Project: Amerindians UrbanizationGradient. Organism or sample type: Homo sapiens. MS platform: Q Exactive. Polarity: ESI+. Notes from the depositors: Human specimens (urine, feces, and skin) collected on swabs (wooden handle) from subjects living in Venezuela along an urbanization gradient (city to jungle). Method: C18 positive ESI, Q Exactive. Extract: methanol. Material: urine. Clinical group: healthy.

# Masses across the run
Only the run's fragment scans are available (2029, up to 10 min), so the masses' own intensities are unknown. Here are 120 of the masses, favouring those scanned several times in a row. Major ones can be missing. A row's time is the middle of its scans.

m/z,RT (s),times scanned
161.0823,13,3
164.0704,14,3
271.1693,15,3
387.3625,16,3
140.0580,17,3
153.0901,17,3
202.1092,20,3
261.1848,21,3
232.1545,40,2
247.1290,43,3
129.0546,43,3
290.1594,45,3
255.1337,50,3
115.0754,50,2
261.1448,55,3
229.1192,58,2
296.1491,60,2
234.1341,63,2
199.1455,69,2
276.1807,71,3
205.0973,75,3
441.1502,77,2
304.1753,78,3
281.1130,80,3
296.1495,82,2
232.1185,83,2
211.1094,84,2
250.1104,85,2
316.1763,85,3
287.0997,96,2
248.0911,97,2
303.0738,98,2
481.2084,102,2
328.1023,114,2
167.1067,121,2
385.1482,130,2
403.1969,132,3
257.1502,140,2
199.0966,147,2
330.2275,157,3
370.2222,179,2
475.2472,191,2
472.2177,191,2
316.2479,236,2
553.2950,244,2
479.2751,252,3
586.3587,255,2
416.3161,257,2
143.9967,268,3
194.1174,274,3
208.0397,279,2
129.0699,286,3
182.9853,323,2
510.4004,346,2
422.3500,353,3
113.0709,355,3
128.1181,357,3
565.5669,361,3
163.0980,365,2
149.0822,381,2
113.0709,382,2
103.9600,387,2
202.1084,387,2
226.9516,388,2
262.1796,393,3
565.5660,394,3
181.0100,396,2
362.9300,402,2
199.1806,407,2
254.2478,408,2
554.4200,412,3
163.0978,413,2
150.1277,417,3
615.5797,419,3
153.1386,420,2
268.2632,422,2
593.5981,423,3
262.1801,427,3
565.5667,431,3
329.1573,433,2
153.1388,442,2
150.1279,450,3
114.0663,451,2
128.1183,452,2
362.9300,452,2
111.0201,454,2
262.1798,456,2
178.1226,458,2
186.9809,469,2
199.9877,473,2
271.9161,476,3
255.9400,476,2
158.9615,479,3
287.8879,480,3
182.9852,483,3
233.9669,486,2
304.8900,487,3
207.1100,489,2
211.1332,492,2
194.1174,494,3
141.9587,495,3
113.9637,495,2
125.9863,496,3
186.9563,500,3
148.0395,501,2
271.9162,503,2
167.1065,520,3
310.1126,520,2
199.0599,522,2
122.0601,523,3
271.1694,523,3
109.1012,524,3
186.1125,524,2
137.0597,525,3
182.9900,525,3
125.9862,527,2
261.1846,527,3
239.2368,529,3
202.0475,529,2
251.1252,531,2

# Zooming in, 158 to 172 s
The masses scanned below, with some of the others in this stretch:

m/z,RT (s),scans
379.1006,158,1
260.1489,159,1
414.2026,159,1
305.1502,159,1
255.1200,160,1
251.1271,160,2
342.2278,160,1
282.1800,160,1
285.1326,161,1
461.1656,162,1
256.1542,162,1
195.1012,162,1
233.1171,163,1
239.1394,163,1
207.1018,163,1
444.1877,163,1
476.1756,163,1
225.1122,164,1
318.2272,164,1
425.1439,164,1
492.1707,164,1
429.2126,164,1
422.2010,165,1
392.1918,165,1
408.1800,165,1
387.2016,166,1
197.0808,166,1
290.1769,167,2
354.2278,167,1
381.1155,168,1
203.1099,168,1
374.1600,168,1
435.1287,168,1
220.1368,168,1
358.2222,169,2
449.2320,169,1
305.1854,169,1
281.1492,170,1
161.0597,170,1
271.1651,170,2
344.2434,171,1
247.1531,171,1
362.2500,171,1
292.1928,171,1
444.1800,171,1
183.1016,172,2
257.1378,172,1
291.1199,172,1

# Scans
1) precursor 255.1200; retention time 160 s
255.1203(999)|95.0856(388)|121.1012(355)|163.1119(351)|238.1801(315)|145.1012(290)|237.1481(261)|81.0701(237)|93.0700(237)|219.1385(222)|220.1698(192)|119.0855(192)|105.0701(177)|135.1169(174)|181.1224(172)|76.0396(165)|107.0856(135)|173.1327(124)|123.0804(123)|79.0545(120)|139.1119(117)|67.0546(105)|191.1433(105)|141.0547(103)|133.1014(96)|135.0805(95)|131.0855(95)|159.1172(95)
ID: Ion formula C11H20NaO5+; adduct and structure open. This ion alone may not settle the call. Confidence 0.98.
Fragment ions:
  67.0546: C5H7+
  79.0545: C6H7+
  81.0701: C6H9+
  93.0700: C7H9+
  95.0856: C7H11+
  105.0701: C8H9+
  107.0856: C8H11+
  119.0855: C9H11+
  121.1012: C9H13+
  123.0804: C8H11O+
  131.0855: C10H11+
  133.1014: C10H13+
  135.0805: C9H11O+
  135.1169: C10H15+
  139.1119: C9H15O+
  141.0547: C7H9O3+
  163.1119: C11H15O+
  181.1224: C11H17O2+
  255.1203: C11H20NaO5+ (precursor)

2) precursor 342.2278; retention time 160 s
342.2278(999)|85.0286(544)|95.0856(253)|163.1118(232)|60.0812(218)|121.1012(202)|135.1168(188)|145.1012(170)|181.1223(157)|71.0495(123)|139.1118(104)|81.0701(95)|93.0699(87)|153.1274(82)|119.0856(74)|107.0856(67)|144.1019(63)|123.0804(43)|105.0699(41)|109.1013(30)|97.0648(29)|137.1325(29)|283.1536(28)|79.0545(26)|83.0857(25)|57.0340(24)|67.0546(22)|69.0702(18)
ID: Lipid: CAR 11:2;O (C18H31NO5, [M+H]+).
Fragment ions:
  57.0340: C3H5O+
  60.0812: C3H10N+
  67.0546: C5H7+
  71.0495: C4H7O+
  79.0545: C6H7+
  81.0701: C6H9+
  83.0857: C6H11+
  85.0286: C4H5O2+
  93.0699: C7H9+
  95.0856: C7H11+
  97.0648: C6H9O+
  105.0699: C8H9+
  107.0856: C8H11+
  109.1013: C8H13+
  119.0856: C9H11+
  121.1012: C9H13+
  123.0804: C8H11O+
  135.1168: C10H15+
  137.1325: C10H17+
  139.1118: C9H15O+
  144.1019: C7H14NO2+
  145.1012: C11H13+
  153.1274: C10H17O+
  163.1118: C11H15O+
  181.1223: C11H17O2+
  283.1536: C15H23O5+ (loss of C3H9N)
  342.2278: C18H32NO5+ (precursor)

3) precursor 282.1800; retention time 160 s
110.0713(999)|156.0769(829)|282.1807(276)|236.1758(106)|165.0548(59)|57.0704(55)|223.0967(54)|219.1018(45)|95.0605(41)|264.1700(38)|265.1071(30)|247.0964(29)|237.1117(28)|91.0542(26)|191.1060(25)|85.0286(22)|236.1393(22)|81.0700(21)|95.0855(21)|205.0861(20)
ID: C14H23N3O3, [M+H]+: CCCCCCCC(=O)NC(Cc1c[nH]cn1)C(=O)O or an isomer (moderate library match). Alternative with the same formula: His-C8:0 (CCCCCCCC(=O)NC(Cc1ncc[nH]1)C(=O)O).
Fragment ions:
  95.0605: C5H7N2+
  110.0713: C5H8N3+
  156.0769: C6H10N3O2+
  236.1758: C13H22N3O+ (loss of CH2O2)
  264.1700: C14H22N3O2+ (loss of H2O)
  282.1807: C14H24N3O3+ (precursor)

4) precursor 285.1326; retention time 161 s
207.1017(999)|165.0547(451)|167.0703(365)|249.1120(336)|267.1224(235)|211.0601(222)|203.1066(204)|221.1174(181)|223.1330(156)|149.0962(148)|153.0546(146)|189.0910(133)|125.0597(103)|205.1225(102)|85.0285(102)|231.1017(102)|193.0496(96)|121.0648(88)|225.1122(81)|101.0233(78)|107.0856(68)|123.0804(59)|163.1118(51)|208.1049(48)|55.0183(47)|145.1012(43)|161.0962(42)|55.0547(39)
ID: Ion formula C14H21O6+; adduct and structure open. Confidence 1.00.
Fragment ions:
  55.0183: C3H3O+
  85.0285: C4H5O2+
  101.0233: C4H5O3+
  107.0856: C8H11+
  121.0648: C8H9O+
  123.0804: C8H11O+
  125.0597: C7H9O2+
  145.1012: C11H13+
  149.0962: C10H13O+
  153.0546: C8H9O3+
  161.0962: C11H13O+
  163.1118: C11H15O+
  165.0547: C9H9O3+
  167.0703: C9H11O3+
  189.0910: C12H13O2+
  203.1066: C13H15O2+
  205.1225: C13H17O2+ (loss of CH4O4)
  207.1017: C12H15O3+ (loss of C2H6O3)
  211.0601: C10H11O5+ (loss of C4H10O)
  221.1174: C13H17O3+ (loss of CH2O2 + H2O)
  223.1330: C13H19O3+ (loss of CH2O3)
  225.1122: C12H17O4+ (loss of C2H4O2)
  231.1017: C14H15O3+ (loss of 3 H2O)
  249.1120: C14H17O4+ (loss of 2 H2O)
  267.1224: C14H19O5+ (loss of H2O)

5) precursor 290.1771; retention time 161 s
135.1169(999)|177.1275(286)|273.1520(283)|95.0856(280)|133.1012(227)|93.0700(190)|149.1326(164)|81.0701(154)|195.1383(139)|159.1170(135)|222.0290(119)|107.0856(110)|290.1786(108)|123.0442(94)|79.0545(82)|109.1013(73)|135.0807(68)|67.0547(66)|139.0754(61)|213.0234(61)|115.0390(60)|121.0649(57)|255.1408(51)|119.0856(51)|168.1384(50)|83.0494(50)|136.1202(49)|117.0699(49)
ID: C14H28NO3S+; most likely C14H24O3S as [M+NH4]+. No structure assigned. Confidence 0.75.
Fragment ions:
  67.0547: C5H7+
  79.0545: C6H7+
  81.0701: C6H9+
  83.0494: C5H7O+
  93.0700: C7H9+
  95.0856: C7H11+
  107.0856: C8H11+
  109.1013: C8H13+
  115.0390: C5H7O3+
  117.0699: C9H9+
  119.0856: C9H11+
  121.0649: C8H9O+
  123.0442: C7H7O2+
  133.1012: C10H13+
  135.0807: C9H11O+
  135.1169: C10H15+
  139.0754: C8H11O2+
  149.1326: C11H17+
  159.1170: C12H15+
  168.1384: C10H18NO+
  177.1275: C12H17O+
  195.1383: C12H19O2+
  255.1408: C14H23O2S+ (loss of H2O + NH3)
  273.1520: C14H25O3S+ (loss of NH3)
  290.1786: C14H28NO3S+ (precursor)

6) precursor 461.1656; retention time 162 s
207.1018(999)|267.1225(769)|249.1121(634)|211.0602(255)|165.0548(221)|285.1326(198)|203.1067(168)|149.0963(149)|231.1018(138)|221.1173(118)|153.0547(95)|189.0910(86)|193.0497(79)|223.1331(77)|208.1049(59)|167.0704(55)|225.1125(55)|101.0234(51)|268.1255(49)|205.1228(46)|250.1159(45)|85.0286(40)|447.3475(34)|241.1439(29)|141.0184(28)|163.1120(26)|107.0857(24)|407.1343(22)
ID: C20H29O12+; most likely C20H28O12 as [M+H]+. No structure assigned. Confidence 0.95.
Fragment ions:
  101.0234: C4H5O3+
  149.0963: C10H13O+
  153.0547: C8H9O3+
  165.0548: C9H9O3+
  167.0704: C9H11O3+
  189.0910: C12H13O2+
  193.0497: C10H9O4+
  203.1067: C13H15O2+
  205.1228: C13H17O2+
  207.1018: C12H15O3+
  211.0602: C10H11O5+
  221.1173: C13H17O3+
  223.1331: C13H19O3+
  225.1125: C12H17O4+
  231.1018: C14H15O3+
  249.1121: C14H17O4+
  267.1225: C14H19O5+
  285.1326: C14H21O6+

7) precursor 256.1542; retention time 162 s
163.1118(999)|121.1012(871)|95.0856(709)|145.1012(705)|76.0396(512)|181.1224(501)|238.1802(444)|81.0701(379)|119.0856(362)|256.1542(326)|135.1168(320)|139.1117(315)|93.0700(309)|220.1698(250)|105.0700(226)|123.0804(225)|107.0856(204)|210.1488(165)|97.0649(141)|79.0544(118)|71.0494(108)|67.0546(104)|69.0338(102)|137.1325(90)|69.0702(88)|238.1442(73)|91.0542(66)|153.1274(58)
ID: Ion formula C13H22NO4+; adduct and structure open. Confidence 1.00. Class: Carboxylic acids and derivatives.
Fragment ions:
  67.0546: C5H7+
  69.0338: C4H5O+
  69.0702: C5H9+
  71.0494: C4H7O+
  76.0396: C2H6NO2+
  79.0544: C6H7+
  81.0701: C6H9+
  91.0542: C7H7+
  93.0700: C7H9+
  95.0856: C7H11+
  97.0649: C6H9O+
  105.0700: C8H9+
  107.0856: C8H11+
  119.0856: C9H11+
  121.1012: C9H13+
  123.0804: C8H11O+
  135.1168: C10H15+
  137.1325: C10H17+
  139.1117: C9H15O+
  145.1012: C11H13+
  153.1274: C10H17O+
  163.1118: C11H15O+ (loss of C2H7NO3)
  181.1224: C11H17O2+ (loss of C2H5NO2)
  210.1488: C12H20NO2+ (loss of CH2O2)
  238.1442: C13H20NO3+ (loss of H2O)
  256.1542: C13H22NO4+ (precursor)

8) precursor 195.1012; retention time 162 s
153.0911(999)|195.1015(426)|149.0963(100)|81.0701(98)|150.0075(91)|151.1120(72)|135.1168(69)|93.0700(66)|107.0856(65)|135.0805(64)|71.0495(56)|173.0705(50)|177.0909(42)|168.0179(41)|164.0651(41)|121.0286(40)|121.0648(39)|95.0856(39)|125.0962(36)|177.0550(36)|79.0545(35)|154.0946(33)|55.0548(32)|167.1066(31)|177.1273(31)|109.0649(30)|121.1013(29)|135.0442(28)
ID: Ion formula C11H15O3+; adduct and structure open. Possibly formed in the source. Confidence 1.00.
Fragment ions:
  71.0495: C4H7O+
  81.0701: C6H9+
  93.0700: C7H9+
  107.0856: C8H11+ (loss of C3H4O3)
  121.0286: C7H5O2+ (loss of C4H10O)
  135.0805: C9H11O+ (loss of C2H4O2)
  149.0963: C10H13O+ (loss of CH2O2)
  151.1120: C10H15O+ (loss of CO2)
  153.0911: C9H13O2+ (loss of C2H2O)
  177.0909: C11H13O2+ (loss of H2O)
  195.1015: C11H15O3+ (precursor)

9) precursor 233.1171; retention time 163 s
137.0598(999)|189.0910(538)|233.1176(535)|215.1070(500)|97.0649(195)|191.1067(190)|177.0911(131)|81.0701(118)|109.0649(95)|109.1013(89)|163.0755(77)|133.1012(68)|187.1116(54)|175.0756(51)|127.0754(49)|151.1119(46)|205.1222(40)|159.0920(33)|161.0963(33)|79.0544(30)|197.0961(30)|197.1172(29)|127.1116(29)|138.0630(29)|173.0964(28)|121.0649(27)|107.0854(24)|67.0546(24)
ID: Ion formula C14H17O3+; adduct and structure open. Confidence 1.00.
Fragment ions:
  81.0701: C6H9+
  97.0649: C6H9O+
  109.0649: C7H9O+
  109.1013: C8H13+
  127.0754: C7H11O2+
  133.1012: C10H13+
  137.0598: C8H9O2+ (loss of C6H8O)
  151.1119: C10H15O+ (loss of C4H2O2)
  163.0755: C10H11O2+ (loss of C4H6O)
  175.0756: C11H11O2+ (loss of C3H6O)
  177.0911: C11H13O2+ (loss of C3H4O)
  187.1116: C13H15O+ (loss of CH2O2)
  189.0910: C12H13O2+ (loss of C2H4O)
  191.1067: C12H15O2+ (loss of C2H2O)
  205.1222: C13H17O2+ (loss of CO)
  215.1070: C14H15O2+ (loss of H2O)
  233.1176: C14H17O3+ (precursor)

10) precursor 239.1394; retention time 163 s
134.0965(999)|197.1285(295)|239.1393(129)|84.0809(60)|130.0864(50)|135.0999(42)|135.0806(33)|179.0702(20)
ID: C12H19N2O3+; most likely C12H18N2O3 as [M+H]+. No structure assigned. Confidence 1.00. Class: Carboxylic acids and derivatives.
Candidates for C12H18N2O3 [M+H]+, with the chance of each:
  CC(=O)NC(CCCCn1cccc1)C(=O)O (in silico), p=0.13
  CC(=O)c1cccn1CCCCC(N)C(=O)O (in silico), p=0.06
  none of these, p=0.81
Fragment ions:
  84.0809: C5H10N+
  130.0864: C6H12NO2+
  134.0965: C9H12N+
  197.1285: C10H17N2O2+ (loss of C2H2O)
  239.1393: C12H19N2O3+ (precursor)

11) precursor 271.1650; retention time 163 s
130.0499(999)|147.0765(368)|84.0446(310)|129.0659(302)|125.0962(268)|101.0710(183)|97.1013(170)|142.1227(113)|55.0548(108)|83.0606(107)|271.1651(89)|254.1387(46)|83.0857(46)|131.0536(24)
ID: C13H23N2O4+; most likely C13H22N2O4 as [M+H]+. No structure assigned. Confidence 0.92. Class: Carboxylic acids and derivatives.
Fragment ions:
  55.0548: C4H7+
  83.0606: C4H7N2+
  83.0857: C6H11+
  84.0446: C4H6NO+
  97.1013: C7H13+
  101.0710: C4H9N2O+
  125.0962: C8H13O+
  129.0659: C5H9N2O2+
  130.0499: C5H8NO3+
  142.1227: C8H16NO+
  147.0765: C5H11N2O3+
  254.1387: C13H20NO4+ (loss of NH3)
  271.1651: C13H23N2O4+ (precursor)

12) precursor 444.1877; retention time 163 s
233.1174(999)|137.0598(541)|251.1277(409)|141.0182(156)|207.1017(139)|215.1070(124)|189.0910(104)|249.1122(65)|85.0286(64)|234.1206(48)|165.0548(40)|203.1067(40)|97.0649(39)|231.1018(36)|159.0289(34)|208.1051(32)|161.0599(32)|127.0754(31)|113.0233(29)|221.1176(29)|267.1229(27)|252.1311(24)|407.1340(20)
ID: C20H30NO10+; most likely C20H26O10 as [M+NH4]+. No structure assigned. Confidence 0.97. Class: Organooxygen compounds.
Candidates for C20H26O10 [M+NH4]+, with the chance of each:
  delta-CEHC glucuronide, Cc1cc(OC2OC(C(=O)O)C(O)C(O)C2O)cc2c1OC(C)(CCC(=O)O)CC2, p=0.14
  none of these, p=0.86
Fragment ions:
  85.0286: C4H5O2+
  137.0598: C8H9O2+
  141.0182: C6H5O4+
  165.0548: C9H9O3+
  189.0910: C12H13O2+
  203.1067: C13H15O2+
  207.1017: C12H15O3+
  215.1070: C14H15O2+
  233.1174: C14H17O3+
  249.1122: C14H17O4+
  251.1277: C14H19O4+

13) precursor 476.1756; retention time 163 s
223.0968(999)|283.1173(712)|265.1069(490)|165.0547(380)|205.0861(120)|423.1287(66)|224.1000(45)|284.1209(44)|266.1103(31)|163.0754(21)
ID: C20H30NO12+; most likely C20H26O12 as [M+NH4]+. No structure assigned. Confidence 0.99.
Fragment ions:
  165.0547: C9H9O3+
  205.0861: C12H13O3+
  223.0968: C12H15O4+
  265.1069: C14H17O5+
  283.1173: C14H19O6+
  423.1287: C20H23O10+ (loss of 2 H2O + NH3)

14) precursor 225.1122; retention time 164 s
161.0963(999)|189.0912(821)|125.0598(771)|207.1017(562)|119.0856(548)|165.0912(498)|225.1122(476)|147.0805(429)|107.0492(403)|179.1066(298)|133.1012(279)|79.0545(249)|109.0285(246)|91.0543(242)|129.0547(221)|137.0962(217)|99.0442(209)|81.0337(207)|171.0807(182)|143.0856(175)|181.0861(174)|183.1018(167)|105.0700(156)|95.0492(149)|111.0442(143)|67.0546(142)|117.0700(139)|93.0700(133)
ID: Ion formula C12H17O4+; adduct and structure open. Confidence 1.00.
Fragment ions:
  67.0546: C5H7+
  79.0545: C6H7+
  81.0337: C5H5O+
  91.0543: C7H7+
  93.0700: C7H9+
  95.0492: C6H7O+
  99.0442: C5H7O2+
  105.0700: C8H9+
  107.0492: C7H7O+
  109.0285: C6H5O2+
  111.0442: C6H7O2+
  117.0700: C9H9+
  119.0856: C9H11+
  125.0598: C7H9O2+
  129.0547: C6H9O3+ (loss of C6H8O)
  133.1012: C10H13+ (loss of C2H4O4)
  137.0962: C9H13O+ (loss of C3H4O3)
  143.0856: C11H11+
  147.0805: C10H11O+ (loss of C2H6O3)
  161.0963: C11H13O+ (loss of CH2O2 + H2O)
  165.0912: C10H13O2+ (loss of C2H4O2)
  171.0807: C12H11O+ (loss of 3 H2O)
  179.1066: C11H15O2+ (loss of CH2O2)
  181.0861: C10H13O3+ (loss of C2H4O)
  183.1018: C10H15O3+ (loss of C2H2O)
  189.0912: C12H13O2+ (loss of 2 H2O)
  207.1017: C12H15O3+ (loss of H2O)
  225.1122: C12H17O4+ (precursor)

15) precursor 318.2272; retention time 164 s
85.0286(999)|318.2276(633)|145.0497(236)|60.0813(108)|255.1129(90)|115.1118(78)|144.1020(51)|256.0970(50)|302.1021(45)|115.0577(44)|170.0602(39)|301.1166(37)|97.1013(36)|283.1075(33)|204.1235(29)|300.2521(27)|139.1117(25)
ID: CAR 9:0;O, C16H31NO5, [M+H]+; acylcarnitine by its class-specific fragments.
Fragment ions:
  60.0813: C3H10N+
  85.0286: C4H5O2+
  115.1118: C7H15O+
  144.1020: C7H14NO2+
  145.0497: C6H9O4+
  318.2276: C16H32NO5+ (precursor)

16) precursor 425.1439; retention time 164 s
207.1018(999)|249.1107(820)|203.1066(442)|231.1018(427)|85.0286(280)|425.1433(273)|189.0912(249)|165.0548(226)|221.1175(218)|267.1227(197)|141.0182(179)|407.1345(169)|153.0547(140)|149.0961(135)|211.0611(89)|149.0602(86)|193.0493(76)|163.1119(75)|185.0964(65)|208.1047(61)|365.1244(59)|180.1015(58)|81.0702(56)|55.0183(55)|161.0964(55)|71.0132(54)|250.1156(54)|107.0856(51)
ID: Elutes with scan 6, and the two masses fit one molecule, C20H28O12, as [M+H]+ there and [M+H-2H2O]+ here. So this ion is probably C20H25O10+.
Fragment ions:
  55.0183: C3H3O+
  71.0132: C3H3O2+
  81.0702: C6H9+
  85.0286: C4H5O2+
  107.0856: C8H11+
  141.0182: C6H5O4+
  149.0602: C9H9O2+
  149.0961: C10H13O+
  153.0547: C8H9O3+
  161.0964: C11H13O+
  163.1119: C11H15O+
  165.0548: C9H9O3+
  185.0964: C13H13O+
  189.0912: C12H13O2+
  193.0493: C10H9O4+
  203.1066: C13H15O2+
  207.1018: C12H15O3+
  211.0611: C10H11O5+
  221.1175: C13H17O3+
  231.1018: C14H15O3+
  267.1227: C14H19O5+
  365.1244: C18H21O8+ (loss of C2H4O2)
  407.1345: C20H23O9+ (loss of H2O)
  425.1433: C20H25O10+ (precursor)

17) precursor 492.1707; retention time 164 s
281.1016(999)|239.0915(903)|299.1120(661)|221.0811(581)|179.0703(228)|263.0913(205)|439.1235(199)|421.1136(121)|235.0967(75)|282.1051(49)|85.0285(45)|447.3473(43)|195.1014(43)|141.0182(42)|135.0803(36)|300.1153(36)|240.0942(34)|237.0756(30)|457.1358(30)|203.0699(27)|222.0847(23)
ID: C20H30NO13+; most likely C20H26O13 as [M+NH4]+. No structure assigned. Confidence 0.98.
Fragment ions:
  85.0285: C4H5O2+
  141.0182: C6H5O4+
  179.0703: C10H11O3+
  195.1014: C11H15O3+
  221.0811: C12H13O4+
  235.0967: C13H15O4+
  239.0915: C12H15O5+
  263.0913: C14H15O5+
  281.1016: C14H17O6+
  299.1120: C14H19O7+
  421.1136: C20H21O10+
  439.1235: C20H23O11+ (loss of 2 H2O + NH3)

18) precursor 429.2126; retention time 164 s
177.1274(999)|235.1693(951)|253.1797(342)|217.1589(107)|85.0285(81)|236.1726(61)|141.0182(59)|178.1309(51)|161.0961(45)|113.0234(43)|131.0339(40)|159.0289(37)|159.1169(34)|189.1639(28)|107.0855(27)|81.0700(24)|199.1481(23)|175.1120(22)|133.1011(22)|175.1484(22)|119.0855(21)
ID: C21H33O9+; most likely C21H32O9 as [M+H]+. No structure assigned. Confidence 0.97.
Fragment ions:
  85.0285: C4H5O2+
  113.0234: C5H5O3+
  131.0339: C5H7O4+
  141.0182: C6H5O4+
  161.0961: C11H13O+
  177.1274: C12H17O+
  217.1589: C15H21O+
  235.1693: C15H23O2+
  253.1797: C15H25O3+

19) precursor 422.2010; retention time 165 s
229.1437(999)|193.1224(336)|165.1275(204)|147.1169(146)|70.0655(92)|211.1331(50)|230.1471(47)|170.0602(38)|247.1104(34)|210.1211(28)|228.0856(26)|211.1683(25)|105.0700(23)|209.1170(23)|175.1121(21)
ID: C18H32NO10+; most likely C18H28O10 as [M+NH4]+. No structure assigned. Confidence 0.93.
Fragment ions:
  147.1169: C11H15+
  165.1275: C11H17O+
  193.1224: C12H17O2+
  211.1331: C12H19O3+
  229.1437: C12H21O4+

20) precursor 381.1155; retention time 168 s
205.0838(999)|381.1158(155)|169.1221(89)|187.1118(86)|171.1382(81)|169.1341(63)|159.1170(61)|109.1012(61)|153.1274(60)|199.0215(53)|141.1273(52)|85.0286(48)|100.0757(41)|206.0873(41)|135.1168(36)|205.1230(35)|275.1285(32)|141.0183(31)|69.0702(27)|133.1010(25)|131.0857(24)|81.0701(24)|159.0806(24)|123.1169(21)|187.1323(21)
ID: C16H22NaO9+; most likely C16H22O9 as [M+Na]+. No structure assigned. Confidence 0.98.
Fragment ions:
  85.0286: C4H5O2+
  109.1012: C8H13+
  141.1273: C9H17O+
  153.1274: C10H17O+
  159.1170: C12H15+
  169.1221: C10H17O2+
  171.1382: C10H19O2+
  187.1118: C13H15O+
  199.0215: C6H8NaO6+
  205.0838: C10H14NaO3+
  381.1158: C16H22NaO9+ (precursor)

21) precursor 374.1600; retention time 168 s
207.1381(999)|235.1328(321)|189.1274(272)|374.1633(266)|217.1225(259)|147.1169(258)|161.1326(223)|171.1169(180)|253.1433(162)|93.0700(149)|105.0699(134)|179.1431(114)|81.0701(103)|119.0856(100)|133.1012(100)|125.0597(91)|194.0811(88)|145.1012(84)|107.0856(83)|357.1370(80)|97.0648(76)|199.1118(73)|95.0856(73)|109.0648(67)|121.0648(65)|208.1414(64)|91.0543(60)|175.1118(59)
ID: Best ion formula, uncertain: C20H24NO6+. This ion alone may not settle the call. Confidence 0.79.
Fragment ions:
  81.0701: C6H9+
  91.0543: C7H7+
  93.0700: C7H9+
  95.0856: C7H11+
  97.0648: C6H9O+
  105.0699: C8H9+
  107.0856: C8H11+
  109.0648: C7H9O+
  119.0856: C9H11+
  121.0648: C8H9O+
  125.0597: C7H9O2+
  133.1012: C10H13+
  145.1012: C11H13+
  147.1169: C11H15+
  161.1326: C12H17+
  171.1169: C13H15+
  175.1118: C12H15O+
  179.1431: C12H19O+
  189.1274: C13H17O+
  194.0811: C10H12NO3+
  199.1118: C14H15O+
  207.1381: C13H19O2+
  217.1225: C14H17O2+
  235.1328: C14H19O3+
  253.1433: C14H21O4+
  374.1633: C20H24NO6+ (precursor)

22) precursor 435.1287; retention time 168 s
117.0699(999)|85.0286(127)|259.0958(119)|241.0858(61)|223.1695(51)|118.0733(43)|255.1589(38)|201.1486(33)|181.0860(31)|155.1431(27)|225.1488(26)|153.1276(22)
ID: Best ion formula, uncertain: C21H23O10+. Confidence 0.62.
Fragment ions:
  85.0286: C4H5O2+
  117.0699: C9H9+
  241.0858: C15H13O3+
  259.0958: C15H15O4+

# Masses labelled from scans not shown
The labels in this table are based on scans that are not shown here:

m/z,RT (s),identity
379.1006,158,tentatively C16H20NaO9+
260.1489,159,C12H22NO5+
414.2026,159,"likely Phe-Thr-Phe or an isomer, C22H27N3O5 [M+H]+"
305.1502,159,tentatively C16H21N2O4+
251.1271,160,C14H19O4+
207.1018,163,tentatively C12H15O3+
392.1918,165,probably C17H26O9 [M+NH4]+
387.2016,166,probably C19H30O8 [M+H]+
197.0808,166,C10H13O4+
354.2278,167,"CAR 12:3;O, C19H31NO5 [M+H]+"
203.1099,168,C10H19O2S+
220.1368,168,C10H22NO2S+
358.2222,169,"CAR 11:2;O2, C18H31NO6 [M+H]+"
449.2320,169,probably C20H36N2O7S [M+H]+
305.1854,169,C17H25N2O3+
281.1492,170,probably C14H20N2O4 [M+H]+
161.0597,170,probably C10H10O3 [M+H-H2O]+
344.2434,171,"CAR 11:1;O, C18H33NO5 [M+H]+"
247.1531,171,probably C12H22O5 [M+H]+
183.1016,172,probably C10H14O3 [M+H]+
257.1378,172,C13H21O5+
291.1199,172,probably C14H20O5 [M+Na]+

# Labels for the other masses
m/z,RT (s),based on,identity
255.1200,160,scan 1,probably C11H20NaO5+
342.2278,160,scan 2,"CAR 11:2;O, C18H31NO5 [M+H]+"
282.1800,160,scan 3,"tentatively CCCCCCCC(=O)NC(Cc1c[nH]cn1)C(=O)O or an isomer, C14H23N3O3 [M+H]+"
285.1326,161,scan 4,C14H21O6+
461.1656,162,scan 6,probably C20H28O12 [M+H]+
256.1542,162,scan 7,C13H22NO4+
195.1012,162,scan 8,C11H15O3+
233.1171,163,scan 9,C14H17O3+
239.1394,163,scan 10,probably C12H18N2O3 [M+H]+
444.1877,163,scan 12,probably C20H26O10 [M+NH4]+
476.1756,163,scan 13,probably C20H26O12 [M+NH4]+
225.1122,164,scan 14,C12H17O4+
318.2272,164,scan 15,"CAR 9:0;O, C16H31NO5 [M+H]+"
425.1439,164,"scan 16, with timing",probably [M+H-2H2O]+ of the molecule that gives 461.1656 (C20H28O12)
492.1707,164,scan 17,probably C20H26O13 [M+NH4]+
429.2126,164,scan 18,probably C21H32O9 [M+H]+
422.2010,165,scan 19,probably C18H28O10 [M+NH4]+
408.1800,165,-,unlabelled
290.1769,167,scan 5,probably C14H24O3S [M+NH4]+
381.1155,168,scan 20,probably C16H22O9 [M+Na]+
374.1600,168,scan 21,tentatively C20H24NO6+
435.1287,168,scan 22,tentatively C21H23O10+
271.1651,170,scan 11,probably C13H22N2O4 [M+H]+
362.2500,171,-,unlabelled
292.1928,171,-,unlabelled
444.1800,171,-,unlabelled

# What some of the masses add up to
- At 162 s, 2 masses probably come from one molecule, C20H28O12: 461.1656 [M+H]+ and 425.1439 [M+H-2H2O]+.